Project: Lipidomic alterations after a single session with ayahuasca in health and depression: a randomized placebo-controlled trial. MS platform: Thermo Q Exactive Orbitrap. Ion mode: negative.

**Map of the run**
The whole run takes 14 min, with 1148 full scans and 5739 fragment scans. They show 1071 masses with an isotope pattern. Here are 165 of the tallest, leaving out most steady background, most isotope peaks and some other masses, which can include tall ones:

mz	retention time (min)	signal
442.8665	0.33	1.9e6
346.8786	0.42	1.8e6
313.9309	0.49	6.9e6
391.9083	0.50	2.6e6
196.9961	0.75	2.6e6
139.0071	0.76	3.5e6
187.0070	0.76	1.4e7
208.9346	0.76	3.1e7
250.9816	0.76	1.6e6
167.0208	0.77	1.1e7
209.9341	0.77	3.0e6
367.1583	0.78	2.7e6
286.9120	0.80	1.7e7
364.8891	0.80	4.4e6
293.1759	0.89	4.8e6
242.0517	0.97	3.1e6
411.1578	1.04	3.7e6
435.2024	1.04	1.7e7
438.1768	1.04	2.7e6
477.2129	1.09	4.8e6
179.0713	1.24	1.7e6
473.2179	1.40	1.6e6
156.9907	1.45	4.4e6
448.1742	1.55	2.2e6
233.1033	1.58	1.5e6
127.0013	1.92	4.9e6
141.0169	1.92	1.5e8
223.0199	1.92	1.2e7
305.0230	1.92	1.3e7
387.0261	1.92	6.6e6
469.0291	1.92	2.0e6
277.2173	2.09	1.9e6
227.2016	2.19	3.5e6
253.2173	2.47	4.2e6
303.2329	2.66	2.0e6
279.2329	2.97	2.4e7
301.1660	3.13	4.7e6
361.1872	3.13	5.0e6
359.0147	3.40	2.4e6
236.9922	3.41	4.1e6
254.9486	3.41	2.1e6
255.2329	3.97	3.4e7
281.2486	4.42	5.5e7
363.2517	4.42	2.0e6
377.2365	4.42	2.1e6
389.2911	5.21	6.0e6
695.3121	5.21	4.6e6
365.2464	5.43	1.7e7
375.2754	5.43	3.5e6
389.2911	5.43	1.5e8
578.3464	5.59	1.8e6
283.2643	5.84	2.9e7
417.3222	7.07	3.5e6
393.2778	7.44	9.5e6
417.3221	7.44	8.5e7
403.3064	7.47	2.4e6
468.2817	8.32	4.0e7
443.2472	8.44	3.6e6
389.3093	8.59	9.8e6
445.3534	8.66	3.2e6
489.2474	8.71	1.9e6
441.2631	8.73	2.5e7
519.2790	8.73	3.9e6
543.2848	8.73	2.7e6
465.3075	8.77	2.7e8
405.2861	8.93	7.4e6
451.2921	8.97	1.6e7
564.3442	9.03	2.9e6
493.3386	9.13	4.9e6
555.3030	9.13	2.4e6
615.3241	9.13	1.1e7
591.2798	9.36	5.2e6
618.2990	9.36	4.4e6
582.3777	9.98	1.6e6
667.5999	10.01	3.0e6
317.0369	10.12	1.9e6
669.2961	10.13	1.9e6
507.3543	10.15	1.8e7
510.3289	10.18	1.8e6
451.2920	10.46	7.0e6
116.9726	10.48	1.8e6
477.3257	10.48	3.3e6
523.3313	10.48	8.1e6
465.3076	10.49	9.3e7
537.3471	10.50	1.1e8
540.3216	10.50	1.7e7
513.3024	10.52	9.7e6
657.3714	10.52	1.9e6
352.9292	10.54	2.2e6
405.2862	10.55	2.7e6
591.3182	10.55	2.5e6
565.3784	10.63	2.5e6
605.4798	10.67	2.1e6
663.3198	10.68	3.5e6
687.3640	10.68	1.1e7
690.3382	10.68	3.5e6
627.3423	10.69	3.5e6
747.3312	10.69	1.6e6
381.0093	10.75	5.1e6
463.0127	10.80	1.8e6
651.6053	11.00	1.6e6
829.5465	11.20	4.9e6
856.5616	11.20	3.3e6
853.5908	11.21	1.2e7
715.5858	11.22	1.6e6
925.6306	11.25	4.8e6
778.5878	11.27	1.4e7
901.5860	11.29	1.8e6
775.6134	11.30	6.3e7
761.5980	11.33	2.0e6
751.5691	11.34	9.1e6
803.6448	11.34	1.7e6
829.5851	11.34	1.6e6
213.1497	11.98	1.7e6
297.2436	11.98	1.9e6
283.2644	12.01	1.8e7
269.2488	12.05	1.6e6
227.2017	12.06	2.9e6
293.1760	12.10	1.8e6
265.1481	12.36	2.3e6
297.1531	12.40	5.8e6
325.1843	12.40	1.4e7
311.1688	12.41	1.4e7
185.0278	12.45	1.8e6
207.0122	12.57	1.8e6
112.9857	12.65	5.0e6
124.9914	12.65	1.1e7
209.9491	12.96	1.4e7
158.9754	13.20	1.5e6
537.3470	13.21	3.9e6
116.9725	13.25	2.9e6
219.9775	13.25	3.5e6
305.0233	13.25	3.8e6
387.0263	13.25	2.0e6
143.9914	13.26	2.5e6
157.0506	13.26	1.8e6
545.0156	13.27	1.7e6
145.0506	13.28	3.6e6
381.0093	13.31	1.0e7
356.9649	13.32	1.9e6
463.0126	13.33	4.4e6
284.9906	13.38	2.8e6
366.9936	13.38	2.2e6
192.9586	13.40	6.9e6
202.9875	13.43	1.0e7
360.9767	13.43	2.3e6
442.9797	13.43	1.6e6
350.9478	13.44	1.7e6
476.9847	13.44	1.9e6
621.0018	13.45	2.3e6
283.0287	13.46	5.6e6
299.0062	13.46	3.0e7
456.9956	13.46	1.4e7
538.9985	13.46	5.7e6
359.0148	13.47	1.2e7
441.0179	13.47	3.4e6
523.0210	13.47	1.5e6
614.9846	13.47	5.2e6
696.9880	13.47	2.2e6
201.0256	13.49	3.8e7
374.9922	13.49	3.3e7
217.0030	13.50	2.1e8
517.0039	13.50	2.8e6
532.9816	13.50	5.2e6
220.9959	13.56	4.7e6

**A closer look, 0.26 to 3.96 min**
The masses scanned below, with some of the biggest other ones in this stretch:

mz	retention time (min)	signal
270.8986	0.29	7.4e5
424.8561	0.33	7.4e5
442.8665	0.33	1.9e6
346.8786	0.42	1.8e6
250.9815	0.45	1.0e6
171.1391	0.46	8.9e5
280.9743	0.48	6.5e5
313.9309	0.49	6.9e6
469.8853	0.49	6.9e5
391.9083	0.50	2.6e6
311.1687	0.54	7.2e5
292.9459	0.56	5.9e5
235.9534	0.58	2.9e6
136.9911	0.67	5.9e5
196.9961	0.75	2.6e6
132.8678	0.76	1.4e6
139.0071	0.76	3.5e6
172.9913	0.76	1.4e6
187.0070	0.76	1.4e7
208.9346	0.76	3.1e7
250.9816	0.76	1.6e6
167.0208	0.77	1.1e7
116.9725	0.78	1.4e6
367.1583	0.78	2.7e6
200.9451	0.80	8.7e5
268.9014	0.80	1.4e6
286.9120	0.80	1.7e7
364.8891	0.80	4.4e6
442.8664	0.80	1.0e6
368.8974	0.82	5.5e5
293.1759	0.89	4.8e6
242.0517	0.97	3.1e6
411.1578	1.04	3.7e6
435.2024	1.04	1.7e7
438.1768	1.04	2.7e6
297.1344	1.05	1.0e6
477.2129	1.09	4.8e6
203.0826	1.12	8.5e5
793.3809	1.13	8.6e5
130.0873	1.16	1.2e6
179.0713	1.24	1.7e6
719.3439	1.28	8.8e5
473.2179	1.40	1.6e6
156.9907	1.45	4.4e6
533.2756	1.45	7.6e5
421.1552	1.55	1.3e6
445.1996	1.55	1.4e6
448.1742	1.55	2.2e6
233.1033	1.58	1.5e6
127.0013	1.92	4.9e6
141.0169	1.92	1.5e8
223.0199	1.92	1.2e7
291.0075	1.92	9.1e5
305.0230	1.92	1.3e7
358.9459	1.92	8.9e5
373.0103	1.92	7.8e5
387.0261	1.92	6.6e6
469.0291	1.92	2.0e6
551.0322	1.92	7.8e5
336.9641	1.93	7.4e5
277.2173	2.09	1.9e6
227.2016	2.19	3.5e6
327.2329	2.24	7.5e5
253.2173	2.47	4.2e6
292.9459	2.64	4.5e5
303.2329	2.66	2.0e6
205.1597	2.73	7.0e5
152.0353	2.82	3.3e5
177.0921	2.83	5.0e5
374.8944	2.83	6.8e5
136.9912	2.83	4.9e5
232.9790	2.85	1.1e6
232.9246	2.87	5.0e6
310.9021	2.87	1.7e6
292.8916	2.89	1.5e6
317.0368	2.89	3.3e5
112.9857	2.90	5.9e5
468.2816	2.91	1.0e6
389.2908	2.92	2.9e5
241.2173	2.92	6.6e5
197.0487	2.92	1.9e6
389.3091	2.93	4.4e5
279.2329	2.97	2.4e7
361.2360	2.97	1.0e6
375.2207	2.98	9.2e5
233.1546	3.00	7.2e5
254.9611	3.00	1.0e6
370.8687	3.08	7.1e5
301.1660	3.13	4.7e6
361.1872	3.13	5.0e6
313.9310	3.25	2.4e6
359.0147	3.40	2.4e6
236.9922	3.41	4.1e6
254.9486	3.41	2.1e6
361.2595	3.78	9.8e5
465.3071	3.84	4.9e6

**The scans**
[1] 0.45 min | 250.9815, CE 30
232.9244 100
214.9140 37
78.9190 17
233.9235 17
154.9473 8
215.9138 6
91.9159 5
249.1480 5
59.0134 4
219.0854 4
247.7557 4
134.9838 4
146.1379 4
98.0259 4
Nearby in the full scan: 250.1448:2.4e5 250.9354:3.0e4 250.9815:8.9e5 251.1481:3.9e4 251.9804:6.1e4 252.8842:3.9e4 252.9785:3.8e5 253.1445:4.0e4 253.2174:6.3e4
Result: Reads as inorganic or metal-containing ion. Confidence 0.80.

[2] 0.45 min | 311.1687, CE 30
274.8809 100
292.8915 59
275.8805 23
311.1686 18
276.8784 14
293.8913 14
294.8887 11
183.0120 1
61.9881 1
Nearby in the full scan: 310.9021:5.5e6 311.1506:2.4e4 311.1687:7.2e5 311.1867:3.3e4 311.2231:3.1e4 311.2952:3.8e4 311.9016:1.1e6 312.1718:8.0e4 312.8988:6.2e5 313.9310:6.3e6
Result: Ion C17H27O3S-, likely [M-H]- of C17H28O3S; structure open. Much of the strong signal is not assigned to this ion. The spectrum may be mixed.

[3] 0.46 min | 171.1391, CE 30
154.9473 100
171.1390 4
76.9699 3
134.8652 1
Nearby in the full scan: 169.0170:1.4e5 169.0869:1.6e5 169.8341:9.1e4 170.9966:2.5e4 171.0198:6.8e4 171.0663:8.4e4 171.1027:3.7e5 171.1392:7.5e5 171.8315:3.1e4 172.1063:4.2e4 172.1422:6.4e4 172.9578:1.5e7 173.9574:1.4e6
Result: Ion C10H19O2-, likely [M-H]- of C10H20O2; structure open. Much of the strong signal is not assigned to this ion.

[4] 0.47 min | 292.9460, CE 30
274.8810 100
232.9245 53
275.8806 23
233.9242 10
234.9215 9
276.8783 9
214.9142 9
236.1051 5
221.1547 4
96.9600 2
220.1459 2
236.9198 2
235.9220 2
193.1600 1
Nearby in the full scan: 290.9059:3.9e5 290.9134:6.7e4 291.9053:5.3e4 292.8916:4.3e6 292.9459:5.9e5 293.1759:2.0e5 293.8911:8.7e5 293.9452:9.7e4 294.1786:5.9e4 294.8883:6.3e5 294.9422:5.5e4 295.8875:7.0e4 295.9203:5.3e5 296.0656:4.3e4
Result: Reads as inorganic or metal-containing ion. Confidence 0.80. The spectrum may be mixed.

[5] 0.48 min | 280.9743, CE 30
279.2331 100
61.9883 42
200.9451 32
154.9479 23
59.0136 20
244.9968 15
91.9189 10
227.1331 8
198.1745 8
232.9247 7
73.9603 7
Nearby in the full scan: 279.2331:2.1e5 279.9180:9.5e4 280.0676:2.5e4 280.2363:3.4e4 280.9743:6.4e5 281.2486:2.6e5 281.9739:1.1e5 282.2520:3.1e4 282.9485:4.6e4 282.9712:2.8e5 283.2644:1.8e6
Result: Losses from the precursor: HCl to 244.9968. Fragments with one fitting formula: 59.0136 C2H3O2-.

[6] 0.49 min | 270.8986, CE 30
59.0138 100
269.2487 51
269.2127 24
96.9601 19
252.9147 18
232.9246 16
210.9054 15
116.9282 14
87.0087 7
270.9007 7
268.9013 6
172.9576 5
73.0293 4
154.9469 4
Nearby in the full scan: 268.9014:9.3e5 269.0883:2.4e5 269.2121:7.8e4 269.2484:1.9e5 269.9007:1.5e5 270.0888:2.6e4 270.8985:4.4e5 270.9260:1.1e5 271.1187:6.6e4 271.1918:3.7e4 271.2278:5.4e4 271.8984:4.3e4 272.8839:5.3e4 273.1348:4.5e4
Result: Fragments with one fitting formula: 59.0138 C2H3O2-.

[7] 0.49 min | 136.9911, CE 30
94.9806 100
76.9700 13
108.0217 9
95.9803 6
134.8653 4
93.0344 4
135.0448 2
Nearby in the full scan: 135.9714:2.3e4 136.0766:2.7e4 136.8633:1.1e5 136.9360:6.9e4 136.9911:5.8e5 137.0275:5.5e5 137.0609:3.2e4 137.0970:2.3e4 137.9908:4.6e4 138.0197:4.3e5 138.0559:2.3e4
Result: Reads as inorganic or metal-containing ion. Confidence 0.80. The spectrum may be mixed.

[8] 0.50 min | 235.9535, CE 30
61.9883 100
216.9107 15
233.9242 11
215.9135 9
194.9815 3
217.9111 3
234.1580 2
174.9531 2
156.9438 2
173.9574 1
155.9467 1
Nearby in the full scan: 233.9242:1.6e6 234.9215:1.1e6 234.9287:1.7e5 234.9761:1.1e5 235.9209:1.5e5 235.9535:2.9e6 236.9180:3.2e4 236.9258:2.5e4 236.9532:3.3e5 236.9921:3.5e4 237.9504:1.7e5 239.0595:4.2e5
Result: Reads as inorganic or metal-containing ion. Confidence 0.80.

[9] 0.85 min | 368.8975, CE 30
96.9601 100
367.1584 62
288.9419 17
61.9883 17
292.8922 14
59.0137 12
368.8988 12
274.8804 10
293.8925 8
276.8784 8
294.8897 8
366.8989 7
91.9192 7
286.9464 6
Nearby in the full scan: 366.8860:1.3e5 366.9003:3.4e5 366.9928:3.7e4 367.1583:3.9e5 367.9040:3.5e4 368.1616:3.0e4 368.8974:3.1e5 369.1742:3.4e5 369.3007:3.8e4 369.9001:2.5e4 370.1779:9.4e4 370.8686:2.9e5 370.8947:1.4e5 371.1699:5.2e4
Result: Reads as inorganic or metal-containing ion. Confidence 0.80. The spectrum may be mixed.

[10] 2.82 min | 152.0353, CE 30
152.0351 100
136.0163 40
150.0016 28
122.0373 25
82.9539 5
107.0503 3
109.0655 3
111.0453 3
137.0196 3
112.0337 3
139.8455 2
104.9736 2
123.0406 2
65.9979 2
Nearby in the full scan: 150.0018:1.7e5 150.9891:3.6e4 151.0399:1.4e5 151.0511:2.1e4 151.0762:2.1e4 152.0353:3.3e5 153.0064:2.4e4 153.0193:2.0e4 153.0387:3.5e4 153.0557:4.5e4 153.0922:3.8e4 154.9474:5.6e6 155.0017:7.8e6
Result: Tentatively 4-methyl-2-nitrophenol, Cc1ccc(O)c([N+](=O)[O-])c1 or a related isomer (C7H7NO3, [M-H]-).

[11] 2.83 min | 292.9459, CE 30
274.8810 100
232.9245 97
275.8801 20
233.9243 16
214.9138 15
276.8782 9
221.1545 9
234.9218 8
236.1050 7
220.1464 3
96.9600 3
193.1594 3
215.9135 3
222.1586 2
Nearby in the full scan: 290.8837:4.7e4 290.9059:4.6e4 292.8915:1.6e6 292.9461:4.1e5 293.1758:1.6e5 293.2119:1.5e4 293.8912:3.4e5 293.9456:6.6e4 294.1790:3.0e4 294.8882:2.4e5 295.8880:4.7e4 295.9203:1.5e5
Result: Reads as inorganic or metal-containing ion. Confidence 0.80. The spectrum may be mixed.

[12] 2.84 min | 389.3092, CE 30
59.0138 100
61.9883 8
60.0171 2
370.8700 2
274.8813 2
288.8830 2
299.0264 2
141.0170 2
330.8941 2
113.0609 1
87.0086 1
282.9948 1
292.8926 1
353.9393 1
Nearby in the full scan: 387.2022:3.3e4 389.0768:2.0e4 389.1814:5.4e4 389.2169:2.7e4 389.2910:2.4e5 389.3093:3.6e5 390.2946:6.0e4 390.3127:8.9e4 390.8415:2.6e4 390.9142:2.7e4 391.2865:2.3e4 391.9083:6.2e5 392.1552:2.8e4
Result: Formula candidates: C22H45O3S-, score 0.22. Fragments with one fitting formula: 59.0138 C2H3O2-.

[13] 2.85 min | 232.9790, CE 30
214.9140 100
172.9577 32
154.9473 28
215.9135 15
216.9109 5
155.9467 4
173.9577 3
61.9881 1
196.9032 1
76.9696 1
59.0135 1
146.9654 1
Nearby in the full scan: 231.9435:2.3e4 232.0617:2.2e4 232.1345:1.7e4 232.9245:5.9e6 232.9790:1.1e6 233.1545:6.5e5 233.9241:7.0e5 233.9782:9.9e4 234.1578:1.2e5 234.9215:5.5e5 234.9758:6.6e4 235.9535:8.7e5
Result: Reads as inorganic or metal-containing ion. Confidence 0.80. The spectrum may be mixed.

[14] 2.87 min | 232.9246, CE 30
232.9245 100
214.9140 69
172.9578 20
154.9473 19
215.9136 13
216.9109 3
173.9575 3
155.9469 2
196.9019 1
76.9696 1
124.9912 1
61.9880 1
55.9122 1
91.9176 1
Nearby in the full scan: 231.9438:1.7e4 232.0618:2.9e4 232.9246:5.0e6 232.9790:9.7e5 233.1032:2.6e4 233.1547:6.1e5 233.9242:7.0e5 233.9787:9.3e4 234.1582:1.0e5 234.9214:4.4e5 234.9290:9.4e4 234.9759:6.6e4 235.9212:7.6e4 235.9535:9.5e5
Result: Reads as inorganic or metal-containing ion. Confidence 0.80.

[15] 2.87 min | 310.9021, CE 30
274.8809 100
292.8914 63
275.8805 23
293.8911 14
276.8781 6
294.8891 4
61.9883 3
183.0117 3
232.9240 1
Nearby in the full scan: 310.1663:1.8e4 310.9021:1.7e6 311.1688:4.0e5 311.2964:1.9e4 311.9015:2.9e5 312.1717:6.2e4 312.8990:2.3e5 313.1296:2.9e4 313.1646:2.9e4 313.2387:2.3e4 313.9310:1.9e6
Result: Reads as inorganic or metal-containing ion. Confidence 0.80.

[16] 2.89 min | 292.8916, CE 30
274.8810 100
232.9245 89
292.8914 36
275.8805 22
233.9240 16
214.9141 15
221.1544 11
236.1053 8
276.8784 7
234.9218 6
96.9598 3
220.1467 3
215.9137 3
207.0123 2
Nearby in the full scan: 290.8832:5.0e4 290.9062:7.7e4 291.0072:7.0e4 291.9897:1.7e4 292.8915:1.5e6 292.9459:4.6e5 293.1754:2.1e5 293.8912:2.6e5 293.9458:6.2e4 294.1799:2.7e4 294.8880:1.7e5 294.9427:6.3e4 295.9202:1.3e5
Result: Reads as inorganic or metal-containing ion. Confidence 0.80.

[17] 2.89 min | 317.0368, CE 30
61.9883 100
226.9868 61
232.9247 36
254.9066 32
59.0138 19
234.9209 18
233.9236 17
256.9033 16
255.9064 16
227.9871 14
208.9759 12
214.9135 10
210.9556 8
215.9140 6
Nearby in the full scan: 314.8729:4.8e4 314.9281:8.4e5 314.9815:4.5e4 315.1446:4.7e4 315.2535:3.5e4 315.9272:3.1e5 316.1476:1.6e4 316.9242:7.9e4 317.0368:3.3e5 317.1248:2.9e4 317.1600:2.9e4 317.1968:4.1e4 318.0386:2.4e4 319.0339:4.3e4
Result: Reads as inorganic or metal-containing ion. Confidence 0.80.

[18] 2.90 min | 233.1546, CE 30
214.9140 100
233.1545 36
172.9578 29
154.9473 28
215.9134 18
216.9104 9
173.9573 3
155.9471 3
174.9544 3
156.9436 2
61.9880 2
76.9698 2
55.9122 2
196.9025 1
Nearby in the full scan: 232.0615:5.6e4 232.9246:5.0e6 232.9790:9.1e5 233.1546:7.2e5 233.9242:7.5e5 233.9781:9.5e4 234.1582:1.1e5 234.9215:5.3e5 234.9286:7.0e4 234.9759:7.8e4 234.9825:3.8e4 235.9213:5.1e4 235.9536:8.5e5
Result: Reads as inorganic or metal-containing ion. Confidence 0.80. The spectrum may be mixed.

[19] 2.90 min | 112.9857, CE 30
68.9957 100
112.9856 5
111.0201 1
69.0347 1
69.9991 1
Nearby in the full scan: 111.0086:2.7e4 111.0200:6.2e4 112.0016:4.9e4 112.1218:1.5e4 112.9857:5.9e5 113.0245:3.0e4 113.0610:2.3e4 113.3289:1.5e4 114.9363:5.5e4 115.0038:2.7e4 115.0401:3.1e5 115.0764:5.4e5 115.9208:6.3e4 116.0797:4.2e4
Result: [M-H]- of C2HF3O2; best candidate, uncertain: Trifluoroacetic acid, O=C(O)C(F)(F)F. Confidence 0.69. Class: Carboxylic acids and derivatives.
Chance of each structure for C2HF3O2 [M-H]-: Trifluoroacetic acid, O=C(O)C(F)(F)F: 0.69; not listed: 0.31
Peak assignments: 68.9957 CF3- loss of CO2; 112.9856 precursor

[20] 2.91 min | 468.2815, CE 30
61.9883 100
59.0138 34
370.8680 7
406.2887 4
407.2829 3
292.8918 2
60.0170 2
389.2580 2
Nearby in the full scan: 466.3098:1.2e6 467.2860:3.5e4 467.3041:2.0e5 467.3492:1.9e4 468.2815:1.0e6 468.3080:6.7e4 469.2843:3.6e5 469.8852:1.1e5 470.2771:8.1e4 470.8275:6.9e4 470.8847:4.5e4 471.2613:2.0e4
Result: Formula candidates: C21H42NO10-, score 0.75. Fragments with one fitting formula: 59.0138 C2H3O2-.

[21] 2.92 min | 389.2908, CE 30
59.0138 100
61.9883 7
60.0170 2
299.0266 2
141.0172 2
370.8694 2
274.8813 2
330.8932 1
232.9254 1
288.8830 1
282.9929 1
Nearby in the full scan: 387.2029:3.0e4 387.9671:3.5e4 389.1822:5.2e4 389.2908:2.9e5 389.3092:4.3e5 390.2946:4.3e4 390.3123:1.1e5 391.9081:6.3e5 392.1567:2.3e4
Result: Ion formula C21H41O6-; adduct and structure open. This scan alone may not settle the call. Confidence 0.94. The spectrum may be mixed.
Peak assignments: 59.0138 C2H3O2-

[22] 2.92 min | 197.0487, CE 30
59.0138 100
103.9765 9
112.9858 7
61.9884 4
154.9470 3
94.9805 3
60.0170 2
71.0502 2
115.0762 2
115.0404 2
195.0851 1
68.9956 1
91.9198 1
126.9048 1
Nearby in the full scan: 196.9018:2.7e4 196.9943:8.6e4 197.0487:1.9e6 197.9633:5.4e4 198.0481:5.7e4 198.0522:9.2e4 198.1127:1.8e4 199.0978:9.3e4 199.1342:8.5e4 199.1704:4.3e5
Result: Formula candidates: C6H13O5S-, score 0.88. The first would be C6H14O5S as [M-H]-. Fragments with one fitting formula: 59.0138 C2H3O2-.

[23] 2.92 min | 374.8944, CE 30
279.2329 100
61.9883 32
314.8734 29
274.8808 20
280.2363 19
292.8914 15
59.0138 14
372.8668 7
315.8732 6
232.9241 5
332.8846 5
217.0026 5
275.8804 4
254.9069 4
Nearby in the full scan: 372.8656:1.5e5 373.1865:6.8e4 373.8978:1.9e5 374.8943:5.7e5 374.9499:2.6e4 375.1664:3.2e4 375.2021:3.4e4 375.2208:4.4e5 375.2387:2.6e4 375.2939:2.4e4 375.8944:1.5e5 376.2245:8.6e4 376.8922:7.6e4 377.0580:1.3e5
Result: Reads as inorganic or metal-containing ion. This scan alone may not settle the call. Confidence 0.78. The spectrum may be mixed.

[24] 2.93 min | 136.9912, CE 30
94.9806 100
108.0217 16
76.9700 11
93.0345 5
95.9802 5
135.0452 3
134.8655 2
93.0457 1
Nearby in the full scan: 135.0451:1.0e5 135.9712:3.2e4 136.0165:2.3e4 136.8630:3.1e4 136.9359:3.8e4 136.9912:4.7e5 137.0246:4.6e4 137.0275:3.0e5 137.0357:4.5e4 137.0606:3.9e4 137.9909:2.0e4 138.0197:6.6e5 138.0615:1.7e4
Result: Reads as inorganic or metal-containing ion. Confidence 0.80. The spectrum may be mixed.

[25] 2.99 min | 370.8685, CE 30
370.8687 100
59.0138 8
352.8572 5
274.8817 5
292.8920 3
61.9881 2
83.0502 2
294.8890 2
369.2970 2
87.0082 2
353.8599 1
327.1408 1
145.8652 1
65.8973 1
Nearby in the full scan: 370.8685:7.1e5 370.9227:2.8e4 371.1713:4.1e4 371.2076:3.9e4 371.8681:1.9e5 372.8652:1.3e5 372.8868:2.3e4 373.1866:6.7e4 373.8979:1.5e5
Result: Reads as salt cluster ion (C2H4N2O10Cl2Na2K-). Confidence 0.87.

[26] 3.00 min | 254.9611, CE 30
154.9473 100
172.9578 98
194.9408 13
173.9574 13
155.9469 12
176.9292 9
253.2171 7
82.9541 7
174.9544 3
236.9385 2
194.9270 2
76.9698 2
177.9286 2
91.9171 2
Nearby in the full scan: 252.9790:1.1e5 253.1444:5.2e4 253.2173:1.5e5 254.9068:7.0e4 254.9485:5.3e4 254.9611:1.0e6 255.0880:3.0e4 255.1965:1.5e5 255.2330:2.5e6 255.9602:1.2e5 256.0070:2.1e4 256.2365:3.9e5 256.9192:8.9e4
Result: Reads as inorganic or metal-containing ion. Confidence 0.80. The spectrum may be mixed.

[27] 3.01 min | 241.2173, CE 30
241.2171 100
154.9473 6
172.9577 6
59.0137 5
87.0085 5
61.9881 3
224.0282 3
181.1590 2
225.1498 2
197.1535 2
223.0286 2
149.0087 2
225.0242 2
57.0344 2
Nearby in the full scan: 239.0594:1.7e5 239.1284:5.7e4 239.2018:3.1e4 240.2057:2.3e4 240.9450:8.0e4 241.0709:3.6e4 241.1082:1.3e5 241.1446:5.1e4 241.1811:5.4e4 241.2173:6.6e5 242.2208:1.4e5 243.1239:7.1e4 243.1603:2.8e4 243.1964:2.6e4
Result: Tentative composition C15H29O2-.

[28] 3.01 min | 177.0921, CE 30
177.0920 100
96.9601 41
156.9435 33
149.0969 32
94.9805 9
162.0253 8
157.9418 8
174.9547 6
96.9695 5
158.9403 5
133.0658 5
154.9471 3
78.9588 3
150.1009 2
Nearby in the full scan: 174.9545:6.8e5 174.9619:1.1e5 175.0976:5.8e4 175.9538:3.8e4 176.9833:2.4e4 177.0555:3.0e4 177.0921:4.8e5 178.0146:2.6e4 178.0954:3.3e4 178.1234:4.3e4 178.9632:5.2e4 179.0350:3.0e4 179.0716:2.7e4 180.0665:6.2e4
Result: Ion C11H13O2-, likely [M-H]- of C11H14O2; structure open.

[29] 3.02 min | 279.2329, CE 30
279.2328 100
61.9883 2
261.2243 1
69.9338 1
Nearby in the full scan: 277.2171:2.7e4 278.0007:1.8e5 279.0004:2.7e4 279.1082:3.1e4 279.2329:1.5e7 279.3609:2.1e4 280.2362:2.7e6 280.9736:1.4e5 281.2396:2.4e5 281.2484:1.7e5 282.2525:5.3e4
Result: Tentative composition C18H31O2-.

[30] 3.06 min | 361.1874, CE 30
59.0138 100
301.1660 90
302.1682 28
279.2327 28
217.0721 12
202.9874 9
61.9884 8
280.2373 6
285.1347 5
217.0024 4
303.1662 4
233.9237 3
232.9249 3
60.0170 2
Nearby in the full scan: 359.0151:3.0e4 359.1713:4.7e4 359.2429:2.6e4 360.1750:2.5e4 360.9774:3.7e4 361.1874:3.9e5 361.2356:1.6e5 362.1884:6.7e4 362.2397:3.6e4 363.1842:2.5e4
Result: Formula candidates: C17H29O8-, score 0.77. The first would be C17H30O8 as [M-H]-. Under C17H29O8-: fragments: 301.1660 C15H25O6-, 285.1347 C14H21O6-, 217.0721 C9H13O6-, 59.0138 C2H3O2-. Losses from the precursor: C2H4O2 to 301.1660.

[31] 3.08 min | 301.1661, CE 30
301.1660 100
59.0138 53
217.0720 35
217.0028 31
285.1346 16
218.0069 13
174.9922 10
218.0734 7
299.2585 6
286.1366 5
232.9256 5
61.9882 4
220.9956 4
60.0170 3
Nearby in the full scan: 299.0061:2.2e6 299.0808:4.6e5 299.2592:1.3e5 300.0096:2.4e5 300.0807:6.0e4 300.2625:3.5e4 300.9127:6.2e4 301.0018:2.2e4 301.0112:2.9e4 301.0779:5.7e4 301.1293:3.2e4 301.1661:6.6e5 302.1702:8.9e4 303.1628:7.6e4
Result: Tentative composition C15H25O6-. This spectrum alone may not be enough to confirm it. Confidence 0.74.
Peak assignments: 59.0138 C2H3O2-; 217.0720 C9H13O6- loss of C6H12; 285.1346 C14H21O6- loss of CH4; 301.1660 precursor

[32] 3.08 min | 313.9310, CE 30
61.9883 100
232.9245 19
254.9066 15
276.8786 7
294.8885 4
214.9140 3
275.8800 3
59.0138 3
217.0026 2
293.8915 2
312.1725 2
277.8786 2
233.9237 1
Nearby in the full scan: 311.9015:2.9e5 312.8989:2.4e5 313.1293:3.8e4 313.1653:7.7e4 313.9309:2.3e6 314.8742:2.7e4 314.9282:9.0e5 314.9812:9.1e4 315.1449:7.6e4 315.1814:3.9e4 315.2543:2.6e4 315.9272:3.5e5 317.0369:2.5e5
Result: Reads as inorganic or metal-containing ion. Confidence 0.80.

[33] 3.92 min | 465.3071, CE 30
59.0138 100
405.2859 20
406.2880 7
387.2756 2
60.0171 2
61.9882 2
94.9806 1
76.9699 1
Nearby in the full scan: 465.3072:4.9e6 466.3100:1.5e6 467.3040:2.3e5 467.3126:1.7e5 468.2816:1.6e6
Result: Formula candidates: C23H45O9-, score 0.86. Under C23H45O9-: fragment formulas: 405.2859 C21H41O7-, 59.0138 C2H3O2-. Losses from the precursor: C2H4O2 to 405.2859.

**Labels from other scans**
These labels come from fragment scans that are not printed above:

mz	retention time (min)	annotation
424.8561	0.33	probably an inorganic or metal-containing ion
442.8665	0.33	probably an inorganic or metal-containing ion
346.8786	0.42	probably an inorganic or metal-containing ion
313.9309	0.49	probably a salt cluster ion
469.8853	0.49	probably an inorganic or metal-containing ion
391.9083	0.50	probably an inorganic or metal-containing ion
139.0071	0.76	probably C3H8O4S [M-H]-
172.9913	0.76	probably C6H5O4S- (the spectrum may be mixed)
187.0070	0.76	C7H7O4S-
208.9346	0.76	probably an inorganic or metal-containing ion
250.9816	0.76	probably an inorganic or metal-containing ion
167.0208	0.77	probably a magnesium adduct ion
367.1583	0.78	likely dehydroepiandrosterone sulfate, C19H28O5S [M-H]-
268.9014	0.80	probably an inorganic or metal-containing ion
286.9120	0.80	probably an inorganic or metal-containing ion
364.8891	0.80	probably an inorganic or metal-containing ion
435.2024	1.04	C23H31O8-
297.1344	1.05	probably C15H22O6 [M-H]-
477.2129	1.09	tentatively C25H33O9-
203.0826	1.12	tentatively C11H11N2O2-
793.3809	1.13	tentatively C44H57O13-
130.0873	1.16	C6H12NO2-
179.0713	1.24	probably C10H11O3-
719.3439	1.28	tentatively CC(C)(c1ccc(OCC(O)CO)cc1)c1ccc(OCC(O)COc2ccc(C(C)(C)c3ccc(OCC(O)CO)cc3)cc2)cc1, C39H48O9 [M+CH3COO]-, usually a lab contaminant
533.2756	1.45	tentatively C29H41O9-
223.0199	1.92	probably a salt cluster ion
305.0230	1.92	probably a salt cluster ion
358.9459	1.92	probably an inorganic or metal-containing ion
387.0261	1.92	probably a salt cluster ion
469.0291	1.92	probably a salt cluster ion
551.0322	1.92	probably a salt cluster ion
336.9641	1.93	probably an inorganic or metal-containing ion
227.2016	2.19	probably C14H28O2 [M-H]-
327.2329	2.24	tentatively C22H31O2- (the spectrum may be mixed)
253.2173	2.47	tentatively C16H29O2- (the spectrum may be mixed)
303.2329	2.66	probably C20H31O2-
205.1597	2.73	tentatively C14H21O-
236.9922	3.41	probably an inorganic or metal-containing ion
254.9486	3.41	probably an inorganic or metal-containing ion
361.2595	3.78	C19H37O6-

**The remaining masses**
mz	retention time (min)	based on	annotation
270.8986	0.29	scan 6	unlabelled
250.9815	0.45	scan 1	probably an inorganic or metal-containing ion
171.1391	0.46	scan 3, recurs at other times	probably C10H20O2 [M-H]- (the spectrum may be mixed) (perhaps background, or a peak's tail)
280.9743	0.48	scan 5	unlabelled
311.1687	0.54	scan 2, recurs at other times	probably C17H28O3S [M-H]- (the spectrum may be mixed) (perhaps background, or a peak's tail)
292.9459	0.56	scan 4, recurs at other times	probably an inorganic or metal-containing ion (perhaps background, or a peak's tail)
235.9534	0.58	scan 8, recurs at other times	probably an inorganic or metal-containing ion (perhaps background, or a peak's tail)
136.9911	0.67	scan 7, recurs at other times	probably an inorganic or metal-containing ion (perhaps background, or a peak's tail)
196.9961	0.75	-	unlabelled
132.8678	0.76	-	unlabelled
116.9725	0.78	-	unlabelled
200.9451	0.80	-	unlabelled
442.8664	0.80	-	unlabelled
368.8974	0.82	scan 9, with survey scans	probably an isotope peak of 366.9004
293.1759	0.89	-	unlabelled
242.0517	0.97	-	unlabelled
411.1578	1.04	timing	probably [M+Cl]- of the molecule that gives 435.2024 (C21H28O6)
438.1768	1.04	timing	probably [M+NO3]- of the molecule that gives 435.2024 (C21H28O6)
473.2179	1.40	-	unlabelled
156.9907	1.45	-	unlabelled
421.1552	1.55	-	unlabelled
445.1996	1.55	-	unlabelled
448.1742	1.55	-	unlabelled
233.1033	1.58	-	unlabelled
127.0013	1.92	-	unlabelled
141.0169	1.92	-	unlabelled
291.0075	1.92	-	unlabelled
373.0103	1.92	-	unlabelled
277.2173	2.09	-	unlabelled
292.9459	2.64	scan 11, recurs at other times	probably an inorganic or metal-containing ion (perhaps background, or a peak's tail)
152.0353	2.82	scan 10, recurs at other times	tentatively 4-methyl-2-nitrophenol or an isomer, C7H7NO3 [M-H]- (perhaps background, or a peak's tail)
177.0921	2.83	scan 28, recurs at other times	probably C11H14O2 [M-H]- (perhaps background, or a peak's tail)
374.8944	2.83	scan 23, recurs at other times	probably an inorganic or metal-containing ion (perhaps background, or a peak's tail)
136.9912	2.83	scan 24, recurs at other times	probably an inorganic or metal-containing ion (perhaps background, or a peak's tail)
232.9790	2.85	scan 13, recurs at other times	probably an inorganic or metal-containing ion (perhaps background, or a peak's tail)
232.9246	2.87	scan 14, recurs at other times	probably an inorganic or metal-containing ion (perhaps background, or a peak's tail)
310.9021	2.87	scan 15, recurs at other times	probably an inorganic or metal-containing ion (perhaps background, or a peak's tail)
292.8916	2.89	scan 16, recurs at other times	probably an inorganic or metal-containing ion (perhaps background, or a peak's tail)
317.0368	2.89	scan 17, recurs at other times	probably an inorganic or metal-containing ion (perhaps background, or a peak's tail)
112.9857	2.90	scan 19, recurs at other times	tentatively Trifluoroacetic acid, C2HF3O2 [M-H]-, usually a lab contaminant (perhaps background, or a peak's tail)
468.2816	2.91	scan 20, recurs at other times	unlabelled (perhaps background, or a peak's tail)
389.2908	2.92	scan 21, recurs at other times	probably C21H41O6- (the spectrum may be mixed) (perhaps background, or a peak's tail)
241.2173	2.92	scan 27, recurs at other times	tentatively C15H29O2- (perhaps background, or a peak's tail)
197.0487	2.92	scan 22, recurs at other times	unlabelled (perhaps background, or a peak's tail)
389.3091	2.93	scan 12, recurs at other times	unlabelled (perhaps background, or a peak's tail)
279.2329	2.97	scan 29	tentatively C18H31O2-
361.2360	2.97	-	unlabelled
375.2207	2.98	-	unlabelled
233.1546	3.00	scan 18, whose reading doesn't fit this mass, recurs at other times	unlabelled (perhaps background, or a peak's tail)
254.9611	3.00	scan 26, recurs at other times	probably an inorganic or metal-containing ion (perhaps background, or a peak's tail)
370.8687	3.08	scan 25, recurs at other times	probably a salt cluster ion (perhaps background, or a peak's tail)
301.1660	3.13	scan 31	tentatively C15H25O6-
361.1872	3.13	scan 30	unlabelled
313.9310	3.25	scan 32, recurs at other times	probably an inorganic or metal-containing ion (perhaps background, or a peak's tail)
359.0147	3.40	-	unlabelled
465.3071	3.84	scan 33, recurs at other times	unlabelled (perhaps background, or a peak's tail)

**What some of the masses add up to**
- At 1.04 min, 3 masses probably come from one molecule, C21H28O6: 435.2024 [M+CH3COO]-, 411.1578 [M+Cl]- and 438.1768 [M+NO3]-.